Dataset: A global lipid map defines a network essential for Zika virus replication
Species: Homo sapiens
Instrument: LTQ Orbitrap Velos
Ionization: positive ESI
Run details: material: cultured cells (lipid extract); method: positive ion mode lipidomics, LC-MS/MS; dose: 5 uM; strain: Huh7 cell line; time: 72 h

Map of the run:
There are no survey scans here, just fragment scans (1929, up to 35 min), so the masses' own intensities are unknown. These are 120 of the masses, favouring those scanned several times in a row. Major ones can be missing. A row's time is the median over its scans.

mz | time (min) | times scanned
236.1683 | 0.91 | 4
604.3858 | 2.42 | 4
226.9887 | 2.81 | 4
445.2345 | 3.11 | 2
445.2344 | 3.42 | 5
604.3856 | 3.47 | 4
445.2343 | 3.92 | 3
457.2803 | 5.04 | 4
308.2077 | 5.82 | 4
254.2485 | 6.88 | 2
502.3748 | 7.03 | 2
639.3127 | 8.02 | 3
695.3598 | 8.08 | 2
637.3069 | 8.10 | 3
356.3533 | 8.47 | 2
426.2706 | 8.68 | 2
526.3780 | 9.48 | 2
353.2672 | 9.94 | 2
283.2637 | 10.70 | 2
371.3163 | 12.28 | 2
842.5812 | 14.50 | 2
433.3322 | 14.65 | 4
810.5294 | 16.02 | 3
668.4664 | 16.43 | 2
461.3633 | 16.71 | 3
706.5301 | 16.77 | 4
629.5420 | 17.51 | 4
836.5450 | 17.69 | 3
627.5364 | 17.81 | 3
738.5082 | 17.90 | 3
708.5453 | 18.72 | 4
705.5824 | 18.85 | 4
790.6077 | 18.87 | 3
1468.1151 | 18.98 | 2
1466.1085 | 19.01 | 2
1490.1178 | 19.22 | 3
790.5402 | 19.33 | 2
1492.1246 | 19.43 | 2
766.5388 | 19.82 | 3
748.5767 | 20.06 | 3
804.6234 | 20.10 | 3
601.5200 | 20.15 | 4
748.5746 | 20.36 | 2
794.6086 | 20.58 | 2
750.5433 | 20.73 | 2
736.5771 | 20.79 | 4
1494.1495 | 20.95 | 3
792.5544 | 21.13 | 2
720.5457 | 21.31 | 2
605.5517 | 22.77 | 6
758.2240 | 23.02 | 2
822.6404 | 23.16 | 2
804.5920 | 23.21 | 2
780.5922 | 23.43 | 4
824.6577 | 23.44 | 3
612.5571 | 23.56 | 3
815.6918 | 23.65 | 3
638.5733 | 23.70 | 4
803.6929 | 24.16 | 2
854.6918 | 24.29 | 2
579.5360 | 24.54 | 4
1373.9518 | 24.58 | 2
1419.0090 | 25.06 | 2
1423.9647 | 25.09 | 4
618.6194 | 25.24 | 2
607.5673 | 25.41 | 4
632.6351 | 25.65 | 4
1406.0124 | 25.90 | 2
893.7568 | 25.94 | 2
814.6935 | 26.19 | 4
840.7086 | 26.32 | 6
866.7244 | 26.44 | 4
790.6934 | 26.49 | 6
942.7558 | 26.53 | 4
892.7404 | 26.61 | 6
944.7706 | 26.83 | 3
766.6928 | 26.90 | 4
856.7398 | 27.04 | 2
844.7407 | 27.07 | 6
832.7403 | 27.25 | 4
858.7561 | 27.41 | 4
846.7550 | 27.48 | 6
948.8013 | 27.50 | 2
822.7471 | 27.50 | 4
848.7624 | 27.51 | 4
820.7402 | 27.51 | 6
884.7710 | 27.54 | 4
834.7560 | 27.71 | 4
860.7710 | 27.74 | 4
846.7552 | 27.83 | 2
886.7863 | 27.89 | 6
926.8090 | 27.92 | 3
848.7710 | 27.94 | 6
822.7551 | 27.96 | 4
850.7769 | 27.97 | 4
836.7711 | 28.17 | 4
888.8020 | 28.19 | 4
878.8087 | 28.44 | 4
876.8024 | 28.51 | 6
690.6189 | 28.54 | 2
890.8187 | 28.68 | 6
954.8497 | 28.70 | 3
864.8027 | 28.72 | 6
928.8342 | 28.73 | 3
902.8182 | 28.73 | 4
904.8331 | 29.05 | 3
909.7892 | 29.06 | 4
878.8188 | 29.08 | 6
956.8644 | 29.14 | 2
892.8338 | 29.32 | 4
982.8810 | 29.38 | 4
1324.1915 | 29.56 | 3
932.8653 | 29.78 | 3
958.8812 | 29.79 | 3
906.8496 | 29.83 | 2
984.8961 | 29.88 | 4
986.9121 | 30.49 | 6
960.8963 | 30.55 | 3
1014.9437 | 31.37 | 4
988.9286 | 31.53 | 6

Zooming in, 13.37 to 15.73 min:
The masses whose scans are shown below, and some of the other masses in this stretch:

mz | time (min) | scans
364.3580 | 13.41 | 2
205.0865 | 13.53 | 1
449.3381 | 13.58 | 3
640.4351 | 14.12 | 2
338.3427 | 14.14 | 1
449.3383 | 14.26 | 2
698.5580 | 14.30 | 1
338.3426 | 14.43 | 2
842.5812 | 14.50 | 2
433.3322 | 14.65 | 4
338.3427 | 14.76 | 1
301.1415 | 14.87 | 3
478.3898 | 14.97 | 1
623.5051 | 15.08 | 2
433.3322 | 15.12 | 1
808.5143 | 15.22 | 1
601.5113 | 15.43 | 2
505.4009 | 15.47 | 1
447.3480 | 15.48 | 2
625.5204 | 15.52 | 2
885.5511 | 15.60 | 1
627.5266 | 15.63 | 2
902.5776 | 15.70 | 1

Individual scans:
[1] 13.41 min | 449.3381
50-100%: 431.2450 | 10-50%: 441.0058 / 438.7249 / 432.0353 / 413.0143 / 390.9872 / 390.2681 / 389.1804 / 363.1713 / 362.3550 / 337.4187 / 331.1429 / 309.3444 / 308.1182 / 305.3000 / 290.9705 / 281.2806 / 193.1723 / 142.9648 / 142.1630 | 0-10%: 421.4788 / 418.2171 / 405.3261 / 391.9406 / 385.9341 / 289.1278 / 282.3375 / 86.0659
Ion formula probably C26H45N2O4+. This scan alone may not settle the call. Some main peaks are unassigned, so the spectrum may be mixed.

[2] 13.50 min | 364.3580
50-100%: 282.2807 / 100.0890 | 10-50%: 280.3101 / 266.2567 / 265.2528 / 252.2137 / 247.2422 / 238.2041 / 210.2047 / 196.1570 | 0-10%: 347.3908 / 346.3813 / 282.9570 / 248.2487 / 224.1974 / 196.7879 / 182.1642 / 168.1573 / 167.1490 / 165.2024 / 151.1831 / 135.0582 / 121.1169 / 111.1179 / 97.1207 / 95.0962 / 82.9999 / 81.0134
Ion formula probably C24H46NO+.
Annotated peaks: 247.2422 = C18H31+; 265.2528 = C18H33O+ loss of C6H13N; 282.2807 = C18H36NO+ loss of C6H10

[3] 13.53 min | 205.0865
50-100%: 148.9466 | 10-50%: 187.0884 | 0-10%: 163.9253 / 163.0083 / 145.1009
Likely inorganic or metal-containing ion. This scan alone may not settle the call.

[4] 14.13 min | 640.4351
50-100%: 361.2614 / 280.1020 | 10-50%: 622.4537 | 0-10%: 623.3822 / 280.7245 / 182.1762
Ion formula probably C35H63NO7P+. Likely class: Glycerophospholipids. This scan alone may not settle the call.

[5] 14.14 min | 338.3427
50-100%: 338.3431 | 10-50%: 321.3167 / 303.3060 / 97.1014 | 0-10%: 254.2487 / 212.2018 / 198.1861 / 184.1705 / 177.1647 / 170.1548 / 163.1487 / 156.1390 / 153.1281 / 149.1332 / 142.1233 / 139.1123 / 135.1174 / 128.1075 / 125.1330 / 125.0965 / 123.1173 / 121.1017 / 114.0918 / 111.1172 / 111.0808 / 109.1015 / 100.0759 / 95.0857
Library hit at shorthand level: FA 22:1 amide | C22H43NO | [M+H]+.
Annotated peaks: 97.1014 = C7H13+; 109.1015 = C8H13+; 111.1172 = C8H15+; 114.0918 = C6H12NO+; 121.1017 = C9H13+; 123.1173 = C9H15+; 125.1330 = C9H17+; 128.1075 = C7H14NO+; 135.1174 = C10H15+; 139.1123 = C9H15O+; 142.1233 = C8H16NO+; 149.1332 = C11H17+; 153.1281 = C10H17O+; 156.1390 = C9H18NO+; 163.1487 = C12H19+; 170.1548 = C10H20NO+; 177.1647 = C13H21+; 184.1705 = C11H22NO+; 198.1861 = C12H24NO+; 212.2018 = C13H26NO+; 254.2487 = C16H32NO+ loss of C6H12; 303.3060 = C22H39+ loss of H2O + NH3; 321.3167 = C22H41O+ loss of NH3; 338.3431 = precursor

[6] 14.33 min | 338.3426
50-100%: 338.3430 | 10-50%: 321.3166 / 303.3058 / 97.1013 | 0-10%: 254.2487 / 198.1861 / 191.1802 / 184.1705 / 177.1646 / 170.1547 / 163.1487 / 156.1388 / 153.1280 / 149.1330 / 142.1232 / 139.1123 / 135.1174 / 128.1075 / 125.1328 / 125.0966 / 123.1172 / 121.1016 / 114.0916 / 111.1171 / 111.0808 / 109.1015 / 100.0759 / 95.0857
Lipid FA 22:1 amide (C22H43NO, [M+H]+), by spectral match.
Annotated peaks: 97.1013 = C7H13+; 109.1015 = C8H13+; 111.1171 = C8H15+; 114.0916 = C6H12NO+; 121.1016 = C9H13+; 123.1172 = C9H15+; 125.1328 = C9H17+; 128.1075 = C7H14NO+; 135.1174 = C10H15+; 139.1123 = C9H15O+; 142.1232 = C8H16NO+; 149.1330 = C11H17+; 153.1280 = C10H17O+; 156.1388 = C9H18NO+; 163.1487 = C12H19+; 170.1547 = C10H20NO+; 177.1646 = C13H21+; 184.1705 = C11H22NO+; 198.1861 = C12H24NO+; 254.2487 = C16H32NO+ loss of C6H12; 303.3058 = C22H39+ loss of H2O + NH3; 321.3166 = C22H41O+ loss of NH3; 338.3430 = precursor

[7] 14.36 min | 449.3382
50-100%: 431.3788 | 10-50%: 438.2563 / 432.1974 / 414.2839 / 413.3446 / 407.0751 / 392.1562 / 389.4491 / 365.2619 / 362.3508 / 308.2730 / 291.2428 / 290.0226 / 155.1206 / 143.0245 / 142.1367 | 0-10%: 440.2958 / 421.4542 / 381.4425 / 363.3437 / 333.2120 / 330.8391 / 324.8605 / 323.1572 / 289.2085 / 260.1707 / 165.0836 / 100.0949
Ion formula probably C26H45N2O4+. This scan alone may not settle the call. Some main peaks are unassigned, so the spectrum may be mixed.

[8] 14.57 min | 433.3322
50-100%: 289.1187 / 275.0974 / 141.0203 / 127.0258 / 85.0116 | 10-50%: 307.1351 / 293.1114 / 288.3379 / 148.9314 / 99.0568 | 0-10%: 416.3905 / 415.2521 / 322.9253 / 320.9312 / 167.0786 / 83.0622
Ion formula probably C27H45O4+. This scan alone may not settle the call. Some main peaks are unassigned, so the spectrum may be mixed.

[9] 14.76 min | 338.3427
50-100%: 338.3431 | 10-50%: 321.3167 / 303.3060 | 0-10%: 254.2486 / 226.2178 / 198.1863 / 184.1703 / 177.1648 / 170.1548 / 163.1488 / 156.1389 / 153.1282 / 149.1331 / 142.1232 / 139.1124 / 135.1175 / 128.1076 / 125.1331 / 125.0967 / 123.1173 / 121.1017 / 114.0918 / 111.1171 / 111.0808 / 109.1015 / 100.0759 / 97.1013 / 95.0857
FA 22:1 amide, C22H43NO, [M+H]+ (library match). The chain is known only by its carbons and double bonds.
Annotated peaks: 97.1013 = C7H13+; 109.1015 = C8H13+; 111.1171 = C8H15+; 114.0918 = C6H12NO+; 121.1017 = C9H13+; 123.1173 = C9H15+; 125.1331 = C9H17+; 128.1076 = C7H14NO+; 135.1175 = C10H15+; 139.1124 = C9H15O+; 142.1232 = C8H16NO+; 149.1331 = C11H17+; 153.1282 = C10H17O+; 156.1389 = C9H18NO+; 163.1488 = C12H19+; 170.1548 = C10H20NO+; 177.1648 = C13H21+; 184.1703 = C11H22NO+; 198.1863 = C12H24NO+; 226.2178 = C14H28NO+; 254.2486 = C16H32NO+ loss of C6H12; 303.3060 = C22H39+ loss of H2O + NH3; 321.3167 = C22H41O+ loss of NH3; 338.3431 = precursor

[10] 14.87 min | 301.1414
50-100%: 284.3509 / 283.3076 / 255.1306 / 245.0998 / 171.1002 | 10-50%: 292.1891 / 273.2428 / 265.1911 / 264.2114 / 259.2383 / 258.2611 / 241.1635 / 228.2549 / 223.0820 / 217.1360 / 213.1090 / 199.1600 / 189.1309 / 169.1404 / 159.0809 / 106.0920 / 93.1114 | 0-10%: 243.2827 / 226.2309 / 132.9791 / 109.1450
Composition C16H22NaO4+; not identified further. Another ion of the same compound would help confirm this. Some main peaks are unassigned, so the spectrum may be mixed.

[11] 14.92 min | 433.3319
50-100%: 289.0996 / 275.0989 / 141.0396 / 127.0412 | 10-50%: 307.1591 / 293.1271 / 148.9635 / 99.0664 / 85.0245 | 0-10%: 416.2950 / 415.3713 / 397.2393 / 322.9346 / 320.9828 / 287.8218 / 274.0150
Ion formula probably C27H45O4+. This scan alone may not settle the call. Some main peaks are unassigned, so the spectrum may be mixed.

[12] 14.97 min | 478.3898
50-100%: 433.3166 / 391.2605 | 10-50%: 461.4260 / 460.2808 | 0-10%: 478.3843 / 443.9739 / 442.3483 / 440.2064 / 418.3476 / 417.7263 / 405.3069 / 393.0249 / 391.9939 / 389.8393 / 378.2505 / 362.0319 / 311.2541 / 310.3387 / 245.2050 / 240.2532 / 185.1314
Ion formula probably C29H52NO4+. This scan alone may not settle the call. Some main peaks are unassigned, so the spectrum may be mixed.

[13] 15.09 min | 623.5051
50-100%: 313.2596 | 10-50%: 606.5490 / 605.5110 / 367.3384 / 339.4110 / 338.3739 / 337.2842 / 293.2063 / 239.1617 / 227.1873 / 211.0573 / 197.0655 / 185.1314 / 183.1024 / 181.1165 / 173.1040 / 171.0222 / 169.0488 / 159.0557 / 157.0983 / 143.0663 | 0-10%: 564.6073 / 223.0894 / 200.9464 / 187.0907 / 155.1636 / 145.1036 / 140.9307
Composition C41H67O4+; not identified further. This scan alone may not settle the call. Some main peaks are unassigned, so the spectrum may be mixed.

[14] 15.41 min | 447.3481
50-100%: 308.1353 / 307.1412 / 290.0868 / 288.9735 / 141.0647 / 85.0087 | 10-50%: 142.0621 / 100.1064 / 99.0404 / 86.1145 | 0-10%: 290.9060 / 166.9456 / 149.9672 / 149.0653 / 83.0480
Ion formula probably C28H47O4+. This scan alone may not settle the call. Some main peaks are unassigned, so the spectrum may be mixed.

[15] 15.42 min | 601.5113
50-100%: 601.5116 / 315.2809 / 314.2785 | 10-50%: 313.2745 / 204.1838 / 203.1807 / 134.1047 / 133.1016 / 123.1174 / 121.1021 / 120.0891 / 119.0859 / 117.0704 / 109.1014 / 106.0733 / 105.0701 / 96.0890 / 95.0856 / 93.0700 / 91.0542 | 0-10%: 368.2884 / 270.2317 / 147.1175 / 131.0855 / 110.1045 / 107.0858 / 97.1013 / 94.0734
By mass alone: 147.1175 C11H15+, 133.1016 C10H13+, 131.0855 C10H11+, 123.1174 C9H15+, 121.1021 C9H13+, 119.0859 C9H11+, 117.0704 C9H9+, 109.1014 C8H13+, 107.0858 C8H11+, 105.0701 C8H9+, 97.1013 C7H13+, 95.0856 C7H11+, 93.0700 C7H9+, 91.0542 C7H7+. Often a marker: 91.0542 (benzyl or tropylium); isomers are possible. No formula scored well. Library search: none.

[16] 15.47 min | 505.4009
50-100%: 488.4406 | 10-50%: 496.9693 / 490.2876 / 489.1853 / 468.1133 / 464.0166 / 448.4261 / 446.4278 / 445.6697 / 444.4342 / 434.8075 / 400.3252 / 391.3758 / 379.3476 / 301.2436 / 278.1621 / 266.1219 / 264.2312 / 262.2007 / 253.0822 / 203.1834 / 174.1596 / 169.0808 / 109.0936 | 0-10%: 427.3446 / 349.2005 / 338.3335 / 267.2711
Ion formula probably C30H53N2O4+. This scan alone may not settle the call. Some main peaks are unassigned, so the spectrum may be mixed.

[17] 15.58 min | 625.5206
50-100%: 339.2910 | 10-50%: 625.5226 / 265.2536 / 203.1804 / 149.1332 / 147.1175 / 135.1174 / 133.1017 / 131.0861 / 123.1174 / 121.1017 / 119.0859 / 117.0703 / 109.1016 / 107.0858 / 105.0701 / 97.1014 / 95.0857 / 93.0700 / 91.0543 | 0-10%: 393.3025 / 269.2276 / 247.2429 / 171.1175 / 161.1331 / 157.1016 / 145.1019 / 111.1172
Composition C41H69O4+; not identified further.
Annotated peaks: 91.0543 = C7H7+; 93.0700 = C7H9+; 95.0857 = C7H11+; 97.1014 = C7H13+; 105.0701 = C8H9+; 107.0858 = C8H11+; 109.1016 = C8H13+; 111.1172 = C8H15+; 117.0703 = C9H9+; 119.0859 = C9H11+; 121.1017 = C9H13+; 123.1174 = C9H15+; 131.0861 = C10H11+; 133.1017 = C10H13+; 135.1174 = C10H15+; 145.1019 = C11H13+; 147.1175 = C11H15+; 149.1332 = C11H17+; 157.1016 = C12H13+; 161.1331 = C12H17+; 171.1175 = C13H15+; 203.1804 = C15H23+; 247.2429 = C18H31+; 265.2536 = C18H33O+; 269.2276 = C20H29+; 339.2910 = C21H39O3+; 393.3025 = C24H41O4+; 625.5226 = precursor

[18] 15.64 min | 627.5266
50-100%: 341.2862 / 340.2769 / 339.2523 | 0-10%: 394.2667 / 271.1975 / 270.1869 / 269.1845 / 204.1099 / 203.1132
Ion formula probably C41H69O4+.

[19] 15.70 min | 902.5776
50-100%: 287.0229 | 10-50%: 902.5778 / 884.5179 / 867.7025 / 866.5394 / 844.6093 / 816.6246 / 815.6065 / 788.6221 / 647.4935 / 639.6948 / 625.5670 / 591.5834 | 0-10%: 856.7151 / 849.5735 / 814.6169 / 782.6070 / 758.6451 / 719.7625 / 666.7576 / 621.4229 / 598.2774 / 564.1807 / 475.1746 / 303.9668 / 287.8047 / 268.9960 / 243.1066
Ion formula probably C47H85NO13P+. Another ion of the same compound would help confirm this.

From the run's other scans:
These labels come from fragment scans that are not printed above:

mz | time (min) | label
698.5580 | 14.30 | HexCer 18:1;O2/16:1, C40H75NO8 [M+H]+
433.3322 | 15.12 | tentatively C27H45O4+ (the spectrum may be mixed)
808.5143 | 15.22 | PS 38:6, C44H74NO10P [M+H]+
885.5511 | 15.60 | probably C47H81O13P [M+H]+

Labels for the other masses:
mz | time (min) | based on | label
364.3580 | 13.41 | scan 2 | tentatively C24H46NO+
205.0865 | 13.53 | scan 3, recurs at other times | probably an inorganic or metal-containing ion (perhaps background, or a peak's tail)
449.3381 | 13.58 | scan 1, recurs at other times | tentatively C26H45N2O4+ (the spectrum may be mixed) (perhaps background, or a peak's tail)
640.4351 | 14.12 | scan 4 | tentatively C35H63NO7P+
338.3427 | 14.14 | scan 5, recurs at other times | putatively FA 22:1 amide, C22H43NO [M+H]+, usually a lab contaminant (perhaps background, or a peak's tail)
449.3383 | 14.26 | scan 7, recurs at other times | tentatively C26H45N2O4+ (the spectrum may be mixed) (perhaps background, or a peak's tail)
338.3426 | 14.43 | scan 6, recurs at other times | putatively FA 22:1 amide, C22H43NO [M+H]+, usually a lab contaminant (perhaps background, or a peak's tail)
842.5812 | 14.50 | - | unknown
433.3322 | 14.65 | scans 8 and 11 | tentatively C27H45O4+ (the spectrum may be mixed)
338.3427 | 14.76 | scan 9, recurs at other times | putatively FA 22:1 amide, C22H43NO [M+H]+, usually a lab contaminant (perhaps background, or a peak's tail)
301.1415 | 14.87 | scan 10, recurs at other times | probably C16H22NaO4+ (the spectrum may be mixed) (perhaps background, or a peak's tail)
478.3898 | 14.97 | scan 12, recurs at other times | tentatively C29H52NO4+ (the spectrum may be mixed) (perhaps background, or a peak's tail)
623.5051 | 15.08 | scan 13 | probably C41H67O4+ (the spectrum may be mixed)
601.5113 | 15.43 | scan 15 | unknown
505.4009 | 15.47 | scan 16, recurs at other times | tentatively C30H53N2O4+ (the spectrum may be mixed) (perhaps background, or a peak's tail)
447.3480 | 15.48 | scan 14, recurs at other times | tentatively C28H47O4+ (the spectrum may be mixed) (perhaps background, or a peak's tail)
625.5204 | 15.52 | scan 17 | C41H69O4+
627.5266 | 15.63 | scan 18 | perhaps an isotope peak of C41H69O4+
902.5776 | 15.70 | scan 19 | tentatively C47H85NO13P+